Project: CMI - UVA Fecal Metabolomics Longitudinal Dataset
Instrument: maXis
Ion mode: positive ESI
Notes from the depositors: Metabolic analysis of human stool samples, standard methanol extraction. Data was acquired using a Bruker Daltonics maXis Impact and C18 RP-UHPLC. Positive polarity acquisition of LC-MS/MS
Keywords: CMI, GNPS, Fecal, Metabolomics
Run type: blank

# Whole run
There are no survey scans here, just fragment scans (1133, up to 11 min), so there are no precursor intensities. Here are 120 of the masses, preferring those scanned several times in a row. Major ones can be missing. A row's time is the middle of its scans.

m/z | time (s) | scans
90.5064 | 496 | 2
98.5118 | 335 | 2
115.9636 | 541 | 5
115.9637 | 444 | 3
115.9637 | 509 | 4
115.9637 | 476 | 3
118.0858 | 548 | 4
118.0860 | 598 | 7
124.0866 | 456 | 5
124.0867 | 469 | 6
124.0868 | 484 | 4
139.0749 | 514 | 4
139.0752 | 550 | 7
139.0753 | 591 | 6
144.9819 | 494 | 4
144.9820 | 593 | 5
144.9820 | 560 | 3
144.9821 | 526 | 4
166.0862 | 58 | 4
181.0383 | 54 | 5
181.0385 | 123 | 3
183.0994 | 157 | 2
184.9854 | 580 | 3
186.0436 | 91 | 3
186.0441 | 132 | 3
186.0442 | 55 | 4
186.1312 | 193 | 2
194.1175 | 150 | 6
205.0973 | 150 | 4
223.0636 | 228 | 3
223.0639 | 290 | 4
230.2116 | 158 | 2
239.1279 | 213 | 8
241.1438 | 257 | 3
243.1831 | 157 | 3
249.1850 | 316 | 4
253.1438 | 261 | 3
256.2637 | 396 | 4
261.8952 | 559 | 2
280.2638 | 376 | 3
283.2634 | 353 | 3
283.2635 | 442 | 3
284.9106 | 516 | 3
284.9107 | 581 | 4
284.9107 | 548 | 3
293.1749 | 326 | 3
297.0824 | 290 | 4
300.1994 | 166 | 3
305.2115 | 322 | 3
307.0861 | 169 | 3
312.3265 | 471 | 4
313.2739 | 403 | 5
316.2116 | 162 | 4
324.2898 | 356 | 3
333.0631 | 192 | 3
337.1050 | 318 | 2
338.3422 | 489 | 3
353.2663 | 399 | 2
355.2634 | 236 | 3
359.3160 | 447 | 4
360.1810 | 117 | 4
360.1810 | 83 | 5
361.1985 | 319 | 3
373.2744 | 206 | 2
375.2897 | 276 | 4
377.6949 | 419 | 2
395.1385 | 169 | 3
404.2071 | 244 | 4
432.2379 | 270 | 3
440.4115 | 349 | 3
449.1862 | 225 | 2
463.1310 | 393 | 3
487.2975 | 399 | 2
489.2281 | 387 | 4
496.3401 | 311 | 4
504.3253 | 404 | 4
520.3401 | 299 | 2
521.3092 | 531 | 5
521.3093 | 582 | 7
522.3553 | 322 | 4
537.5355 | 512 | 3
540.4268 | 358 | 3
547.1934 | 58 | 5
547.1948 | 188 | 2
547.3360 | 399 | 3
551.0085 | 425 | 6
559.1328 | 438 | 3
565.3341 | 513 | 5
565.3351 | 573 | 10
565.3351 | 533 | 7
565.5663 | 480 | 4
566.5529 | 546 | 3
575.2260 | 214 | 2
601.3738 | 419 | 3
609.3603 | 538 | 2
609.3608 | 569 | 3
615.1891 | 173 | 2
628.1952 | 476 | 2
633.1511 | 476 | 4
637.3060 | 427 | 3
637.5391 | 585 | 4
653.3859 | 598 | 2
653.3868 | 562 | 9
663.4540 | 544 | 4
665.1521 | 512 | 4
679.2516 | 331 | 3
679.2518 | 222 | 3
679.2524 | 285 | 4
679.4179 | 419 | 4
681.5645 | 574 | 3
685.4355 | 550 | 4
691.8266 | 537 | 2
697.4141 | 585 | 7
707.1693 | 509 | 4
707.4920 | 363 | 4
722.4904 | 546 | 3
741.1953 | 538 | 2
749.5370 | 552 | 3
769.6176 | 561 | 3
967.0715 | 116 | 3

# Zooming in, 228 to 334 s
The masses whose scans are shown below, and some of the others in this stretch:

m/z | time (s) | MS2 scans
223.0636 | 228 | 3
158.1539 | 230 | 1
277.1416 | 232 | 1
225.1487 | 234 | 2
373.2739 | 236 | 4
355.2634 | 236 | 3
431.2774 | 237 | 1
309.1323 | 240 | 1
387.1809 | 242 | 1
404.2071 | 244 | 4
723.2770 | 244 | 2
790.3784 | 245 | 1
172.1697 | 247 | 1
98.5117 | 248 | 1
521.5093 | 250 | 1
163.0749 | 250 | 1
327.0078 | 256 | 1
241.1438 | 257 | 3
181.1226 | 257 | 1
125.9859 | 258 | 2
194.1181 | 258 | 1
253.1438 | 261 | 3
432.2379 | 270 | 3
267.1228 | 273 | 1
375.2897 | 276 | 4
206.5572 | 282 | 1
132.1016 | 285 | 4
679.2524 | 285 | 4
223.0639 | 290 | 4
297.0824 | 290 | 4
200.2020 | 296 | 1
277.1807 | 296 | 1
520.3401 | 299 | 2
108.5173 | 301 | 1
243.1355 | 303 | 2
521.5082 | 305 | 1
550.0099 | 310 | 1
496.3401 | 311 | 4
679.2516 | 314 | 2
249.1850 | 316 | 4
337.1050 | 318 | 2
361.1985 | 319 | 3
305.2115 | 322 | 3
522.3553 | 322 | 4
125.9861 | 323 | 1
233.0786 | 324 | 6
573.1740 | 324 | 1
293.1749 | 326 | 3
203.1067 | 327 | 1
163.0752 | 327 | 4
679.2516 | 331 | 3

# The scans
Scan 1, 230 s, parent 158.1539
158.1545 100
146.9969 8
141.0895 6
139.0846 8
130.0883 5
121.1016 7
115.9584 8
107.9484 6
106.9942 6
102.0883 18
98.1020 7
Tentative composition C9H20NO+.

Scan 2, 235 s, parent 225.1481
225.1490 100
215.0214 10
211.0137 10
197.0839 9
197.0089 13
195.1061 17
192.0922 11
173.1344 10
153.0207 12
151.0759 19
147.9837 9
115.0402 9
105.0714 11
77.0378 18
Ion C13H21O3+, likely [M+H]+ of C13H20O3; structure open.

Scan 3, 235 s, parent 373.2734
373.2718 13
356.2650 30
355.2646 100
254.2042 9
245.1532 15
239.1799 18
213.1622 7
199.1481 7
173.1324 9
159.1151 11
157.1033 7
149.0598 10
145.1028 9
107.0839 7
[M+H-2H2O]+ of C24H40O5: cholic acid, CC(CCC(=O)O)C1CCC2C3C(O)CC4CC(O)CCC4(C)C3CC(O)C12C, or an isomer much like it. Estimated probability 0.95. Class: Steroids and steroid derivatives.
Possible structures for C24H40O5 [M+H-2H2O]+ (probability):
  0.44 cholic acid, CC(CCC(=O)O)C1CCC2C3C(O)CC4CC(O)CCC4(C)C3CC(O)C12C
  0.06 avicholic acid, CC(CCC(=O)O)C1C(O)CC2C3C(O)CC4CC(O)CCC4(C)C3CCC21C
  0.03 CC(CCC(=O)O)C1(O)CCC2C3C(O)CC4CC(O)CCC4(C)C3CCC21C
  0.03 CC(CCC(=O)O)C1CC2C3C(O)CC4CC(O)CCC4(C)C3CC(O)C2(C)C1
  0.44 not listed
Peaks:
  373.2718 C24H37O3+ precursor
  355.2646 C24H35O2+ (loss of H2O)
  245.1532 C16H21O2+
  239.1799 C18H23+
  199.1481 C15H19+
  173.1324 C13H17+
  149.0598 C9H9O2+

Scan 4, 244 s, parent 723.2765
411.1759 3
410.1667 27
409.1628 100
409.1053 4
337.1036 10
Candidate ion formulas, none certain: C40H44NaO11+ 0.09.

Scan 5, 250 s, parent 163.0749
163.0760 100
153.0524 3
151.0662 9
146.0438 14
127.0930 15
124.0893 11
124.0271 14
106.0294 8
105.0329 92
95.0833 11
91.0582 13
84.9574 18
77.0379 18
Ion formula C10H11O2+; adduct and structure open. May be an in-source fragment. Estimated probability 0.94.
Peaks:
  163.0760 C10H11O2+ precursor
  105.0329 C7H5O+ (loss of C3H6O)
  77.0379 C6H5+ (loss of C4H6O2)

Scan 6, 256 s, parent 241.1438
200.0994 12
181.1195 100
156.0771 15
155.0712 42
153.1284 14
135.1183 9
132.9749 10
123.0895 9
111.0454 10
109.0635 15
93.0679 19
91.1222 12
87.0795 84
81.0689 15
Ion C13H21O4+, likely [M+H]+ of C13H20O4; structure open.

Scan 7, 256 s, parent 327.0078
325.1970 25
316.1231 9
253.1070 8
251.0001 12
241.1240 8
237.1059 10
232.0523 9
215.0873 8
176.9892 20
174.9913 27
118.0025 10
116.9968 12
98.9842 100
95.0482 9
Ion C9H19Cl3O4P+, likely [M+H]+ of C9H18Cl3O4P; structure open. This scan alone may not settle the call. Estimated probability 0.75.
Possible structures for C9H18Cl3O4P [M+H]+ (probability):
  0.19 Tris(1-chloro-2-propyl)phosphate, CC(CCl)OP(=O)(OC(C)CCl)OC(C)CCl
  0.10 Tris(2-chloropropyl) phosphate, CC(Cl)COP(=O)(OCC(C)Cl)OCC(C)Cl
  0.71 not listed
Peaks:
  95.0482 C6H7O+

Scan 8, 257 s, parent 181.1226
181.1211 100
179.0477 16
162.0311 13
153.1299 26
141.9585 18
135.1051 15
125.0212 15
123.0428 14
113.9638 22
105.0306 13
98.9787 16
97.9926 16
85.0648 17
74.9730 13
Tentative composition C11H17O2+. This spectrum alone may not be enough to confirm it.

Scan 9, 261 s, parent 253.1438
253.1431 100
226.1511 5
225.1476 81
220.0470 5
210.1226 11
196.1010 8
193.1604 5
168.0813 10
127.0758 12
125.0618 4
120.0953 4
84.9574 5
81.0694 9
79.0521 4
Ion C14H21O4+, likely [M+H]+ of C14H20O4; structure open. Estimated probability 0.76.
Peaks:
  253.1431 C14H21O4+ precursor
  225.1476 C13H21O3+ (loss of CO)
  127.0758 C7H11O2+
  81.0694 C6H9+

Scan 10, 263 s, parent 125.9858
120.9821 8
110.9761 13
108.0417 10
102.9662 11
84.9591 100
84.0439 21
Likely calcium adduct ion: CaC3H4NO2+. Estimated probability 0.65.

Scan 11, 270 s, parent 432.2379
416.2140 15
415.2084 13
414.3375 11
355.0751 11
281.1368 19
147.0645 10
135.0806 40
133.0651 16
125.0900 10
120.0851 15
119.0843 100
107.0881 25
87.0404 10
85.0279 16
Ion formula C24H34NO6+; adduct and structure open.

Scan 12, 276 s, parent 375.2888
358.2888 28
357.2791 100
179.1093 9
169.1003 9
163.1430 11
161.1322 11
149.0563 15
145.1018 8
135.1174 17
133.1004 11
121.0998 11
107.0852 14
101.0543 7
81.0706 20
Ion formula C24H39O3+; adduct and structure open. Estimated probability 1.00. Class: Steroids and steroid derivatives.
Peaks:
  358.2888 C24H38O2+•
  357.2791 C24H37O2+ (loss of H2O)
  169.1003 C13H13+
  161.1322 C12H17+
  145.1018 C11H13+
  135.1174 C10H15+
  133.1004 C10H13+
  107.0852 C8H11+
  81.0706 C6H9+

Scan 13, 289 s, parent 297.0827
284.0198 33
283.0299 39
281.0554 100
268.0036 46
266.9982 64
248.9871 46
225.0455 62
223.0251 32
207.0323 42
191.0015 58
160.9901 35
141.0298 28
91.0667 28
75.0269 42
Likely siloxane background ion. Estimated probability 0.61.

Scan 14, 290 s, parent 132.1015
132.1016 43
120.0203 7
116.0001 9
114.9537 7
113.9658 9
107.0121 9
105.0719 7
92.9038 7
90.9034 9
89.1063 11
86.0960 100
[M+H]+ of C6H13NO2; a weak lead is Leucine, CC(C)CC(N)C(=O)O or something close to it. Estimated probability 0.54. Class: Carboxylic acids and derivatives. This scan alone may not settle the call.
Peaks:
  132.1016 C6H14NO2+ precursor
  86.0960 C5H12N+ (loss of CH2O2)

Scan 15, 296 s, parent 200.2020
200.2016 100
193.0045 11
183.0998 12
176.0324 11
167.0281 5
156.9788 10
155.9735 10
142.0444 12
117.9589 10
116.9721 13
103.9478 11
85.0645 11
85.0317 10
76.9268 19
Ion formula C12H26NO+; adduct and structure open. This scan alone may not settle the call.

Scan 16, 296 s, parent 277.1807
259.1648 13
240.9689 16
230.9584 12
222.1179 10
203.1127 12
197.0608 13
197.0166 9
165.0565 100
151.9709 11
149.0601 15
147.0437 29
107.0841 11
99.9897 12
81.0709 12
Tentative composition C17H25O3+. Much of the strong signal is not assigned to this ion.

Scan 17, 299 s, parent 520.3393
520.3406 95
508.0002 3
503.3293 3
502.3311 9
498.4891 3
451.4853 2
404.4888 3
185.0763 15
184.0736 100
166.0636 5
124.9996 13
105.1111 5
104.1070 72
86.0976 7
[M+H]+ of LPC 18:2, C26H50NO7P (rule-based lipid annotation). Double-bond position and branching are not determined.
Peaks:
  520.3406 C26H51NO7P+ precursor
  502.3311 C26H49NO6P+ (loss of H2O)
  184.0736 C5H15NO4P+
  166.0636 C5H13NO3P+
  124.9996 C2H6O4P+
  104.1070 C5H14NO+

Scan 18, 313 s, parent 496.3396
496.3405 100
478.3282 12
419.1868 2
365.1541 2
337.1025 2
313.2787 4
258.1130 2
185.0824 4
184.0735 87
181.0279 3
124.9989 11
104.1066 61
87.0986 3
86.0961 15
Level 3: LPC 16:0 | C24H50NO7P | [M+H]+.
Peaks:
  496.3405 C24H51NO7P+ precursor
  478.3282 C24H49NO6P+ (loss of H2O)
  184.0735 C5H15NO4P+
  124.9989 C2H6O4P+
  104.1066 C5H14NO+
  86.0961 C5H12N+

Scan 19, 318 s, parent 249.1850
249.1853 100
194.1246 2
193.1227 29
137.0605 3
Likely 3',5'-Bis(tert-butyl)-4'-hydroxyacetophenone, CC(=O)c1cc(C(C)(C)C)c(O)c(C(C)(C)C)c1 (C16H24O2, [M+H]+). Estimated probability 0.86.
Possible structures for C16H24O2 [M+H]+ (probability):
  0.86 3',5'-Bis(tert-butyl)-4'-hydroxyacetophenone, CC(=O)c1cc(C(C)(C)C)c(O)c(C(C)(C)C)c1
  0.04 1-(3,5-dibutyl-4-hydroxyphenyl)ethanone, CCCCc1cc(C(C)=O)cc(CCCC)c1O
  0.10 not listed
Peaks:
  249.1853 C16H25O2+ precursor
  193.1227 C12H17O2+ (loss of C4H8)
  137.0605 C8H9O2+

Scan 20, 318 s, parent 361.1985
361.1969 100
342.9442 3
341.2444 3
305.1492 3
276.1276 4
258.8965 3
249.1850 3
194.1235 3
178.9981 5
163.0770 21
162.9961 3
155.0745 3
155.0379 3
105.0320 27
Tentative composition C19H30NaO5+.

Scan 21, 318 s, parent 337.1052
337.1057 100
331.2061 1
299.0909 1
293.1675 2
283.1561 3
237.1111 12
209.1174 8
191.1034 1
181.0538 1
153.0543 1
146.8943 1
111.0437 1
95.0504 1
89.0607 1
Tentative composition C18H18NaO5+.

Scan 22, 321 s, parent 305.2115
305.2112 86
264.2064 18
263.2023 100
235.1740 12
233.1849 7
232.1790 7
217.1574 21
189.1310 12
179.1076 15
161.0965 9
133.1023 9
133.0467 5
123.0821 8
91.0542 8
Ion formula C19H29O3+; adduct and structure open. This scan alone may not settle the call. Estimated probability 0.93.
Peaks:
  305.2112 C19H29O3+ precursor
  263.2023 C17H27O2+ (loss of C2H2O)
  217.1574 C15H21O+ (loss of C4H8O2)
  179.1076 C11H15O2+
  161.0965 C11H13O+
  91.0542 C7H7+

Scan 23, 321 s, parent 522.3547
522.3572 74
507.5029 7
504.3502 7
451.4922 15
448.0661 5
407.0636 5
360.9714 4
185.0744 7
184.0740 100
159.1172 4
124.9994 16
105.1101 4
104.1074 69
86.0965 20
Level 3: LPC 18:1 | C26H52NO7P | [M+H]+.
Peaks:
  522.3572 C26H53NO7P+ precursor
  184.0740 C5H15NO4P+
  159.1172 C12H15+
  124.9994 C2H6O4P+
  104.1074 C5H14NO+
  86.0965 C5H12N+

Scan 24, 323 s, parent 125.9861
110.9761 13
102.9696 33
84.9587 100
Likely inorganic or metal-containing ion. Estimated probability 0.80.

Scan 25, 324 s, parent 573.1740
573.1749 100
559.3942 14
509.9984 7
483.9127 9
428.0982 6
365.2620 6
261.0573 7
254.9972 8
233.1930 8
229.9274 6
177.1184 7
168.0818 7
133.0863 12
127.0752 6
Tentative composition C30H30NaO10+. This scan alone may not settle the call.

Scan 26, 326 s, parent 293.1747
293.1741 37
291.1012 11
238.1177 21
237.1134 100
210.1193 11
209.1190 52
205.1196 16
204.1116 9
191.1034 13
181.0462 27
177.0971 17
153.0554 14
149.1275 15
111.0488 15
Ion C17H25O4+, likely [M+H]+ of C17H24O4; structure open.

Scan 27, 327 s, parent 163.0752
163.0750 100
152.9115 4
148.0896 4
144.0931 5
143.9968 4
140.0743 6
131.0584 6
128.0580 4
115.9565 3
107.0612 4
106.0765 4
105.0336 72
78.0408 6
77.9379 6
Tentative composition C10H11O2+. May be an in-source fragment. Estimated probability 0.85.
Peaks:
  163.0750 C10H11O2+ precursor
  105.0336 C7H5O+ (loss of C3H6O)

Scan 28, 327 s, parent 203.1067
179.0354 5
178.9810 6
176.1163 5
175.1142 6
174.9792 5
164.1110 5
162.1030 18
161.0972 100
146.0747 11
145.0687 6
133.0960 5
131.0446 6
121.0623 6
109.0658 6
Tentative composition C13H15O2+. This spectrum alone may not be enough to confirm it.

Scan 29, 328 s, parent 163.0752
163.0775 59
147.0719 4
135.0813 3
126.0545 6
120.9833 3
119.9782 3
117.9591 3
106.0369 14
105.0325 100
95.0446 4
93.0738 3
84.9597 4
Candidate ion formulas, none certain: C10H11O2+ 0.77.

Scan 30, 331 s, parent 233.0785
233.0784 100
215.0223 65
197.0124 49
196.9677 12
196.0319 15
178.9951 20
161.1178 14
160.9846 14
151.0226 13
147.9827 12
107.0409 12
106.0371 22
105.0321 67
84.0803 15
By mass alone: 84.0803 C5H10N+.

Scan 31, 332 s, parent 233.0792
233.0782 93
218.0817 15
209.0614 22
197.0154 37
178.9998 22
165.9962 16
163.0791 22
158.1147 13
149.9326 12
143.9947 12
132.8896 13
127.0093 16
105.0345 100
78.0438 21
Tentative composition C11H14NaO4+. This ion alone may not settle the call. Much of the strong signal is not assigned to this ion.

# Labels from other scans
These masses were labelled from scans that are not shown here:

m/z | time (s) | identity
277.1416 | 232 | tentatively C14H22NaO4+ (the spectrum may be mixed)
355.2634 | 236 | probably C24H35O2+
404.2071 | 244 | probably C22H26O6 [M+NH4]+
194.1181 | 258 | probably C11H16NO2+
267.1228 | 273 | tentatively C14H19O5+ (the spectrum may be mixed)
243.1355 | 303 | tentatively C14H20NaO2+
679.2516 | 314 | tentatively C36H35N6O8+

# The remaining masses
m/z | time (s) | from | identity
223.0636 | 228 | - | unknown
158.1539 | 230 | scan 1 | tentatively C9H20NO+
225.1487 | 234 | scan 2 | probably C13H20O3 [M+H]+
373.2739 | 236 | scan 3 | cholic acid or an isomer, C24H40O5 [M+H-2H2O]+
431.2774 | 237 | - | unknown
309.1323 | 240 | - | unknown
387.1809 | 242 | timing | probably [M+H]+ of the molecule that gives 404.2071 (C22H26O6)
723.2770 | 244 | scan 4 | unknown
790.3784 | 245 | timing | probably [2M+NH4]+ of the molecule that gives 404.2071 (C22H26O6)
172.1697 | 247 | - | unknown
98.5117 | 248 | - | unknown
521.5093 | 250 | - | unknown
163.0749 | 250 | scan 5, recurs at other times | C10H11O2+ (perhaps background, or a peak's tail)
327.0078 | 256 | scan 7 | probably C9H18Cl3O4P [M+H]+
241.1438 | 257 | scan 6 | probably C13H20O4 [M+H]+
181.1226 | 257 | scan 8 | tentatively C11H17O2+
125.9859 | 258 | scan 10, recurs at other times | probably a calcium adduct ion (perhaps background, or a peak's tail)
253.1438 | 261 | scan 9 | probably C14H20O4 [M+H]+
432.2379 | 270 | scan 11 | probably C24H34NO6+
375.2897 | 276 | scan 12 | C24H39O3+
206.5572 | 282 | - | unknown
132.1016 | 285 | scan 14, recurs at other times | tentatively Leucine or an isomer, C6H13NO2 [M+H]+ (perhaps background, or a peak's tail)
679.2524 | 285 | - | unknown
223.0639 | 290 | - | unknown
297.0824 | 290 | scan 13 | probably a siloxane background ion
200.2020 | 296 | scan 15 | probably C12H26NO+
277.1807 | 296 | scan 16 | tentatively C17H25O3+ (the spectrum may be mixed)
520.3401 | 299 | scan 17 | LPC 18:2, C26H50NO7P [M+H]+
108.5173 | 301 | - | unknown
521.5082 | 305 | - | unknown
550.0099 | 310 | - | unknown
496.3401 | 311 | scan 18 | LPC 16:0, C24H50NO7P [M+H]+
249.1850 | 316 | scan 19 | likely 3',5'-Bis(tert-butyl)-4'-hydroxyacetophenone, C16H24O2 [M+H]+, usually a lab contaminant
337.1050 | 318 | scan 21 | tentatively C18H18NaO5+
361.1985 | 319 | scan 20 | tentatively C19H30NaO5+
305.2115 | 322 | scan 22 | probably C19H29O3+
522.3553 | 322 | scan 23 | LPC 18:1, C26H52NO7P [M+H]+
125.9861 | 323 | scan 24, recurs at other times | probably an inorganic or metal-containing ion (perhaps background, or a peak's tail)
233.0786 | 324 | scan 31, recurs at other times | tentatively C11H14NaO4+ (the spectrum may be mixed) (perhaps background, or a peak's tail)
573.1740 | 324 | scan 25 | tentatively C30H30NaO10+
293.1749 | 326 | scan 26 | probably C17H24O4 [M+H]+
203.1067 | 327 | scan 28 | tentatively C13H15O2+
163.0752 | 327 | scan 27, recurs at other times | tentatively C10H11O2+ (perhaps background, or a peak's tail)
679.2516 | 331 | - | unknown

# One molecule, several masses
- At 244 s, 3 masses probably come from one molecule, C22H26O6: 404.2071 [M+NH4]+, 387.1809 [M+H]+ and 790.3784 [2M+NH4]+.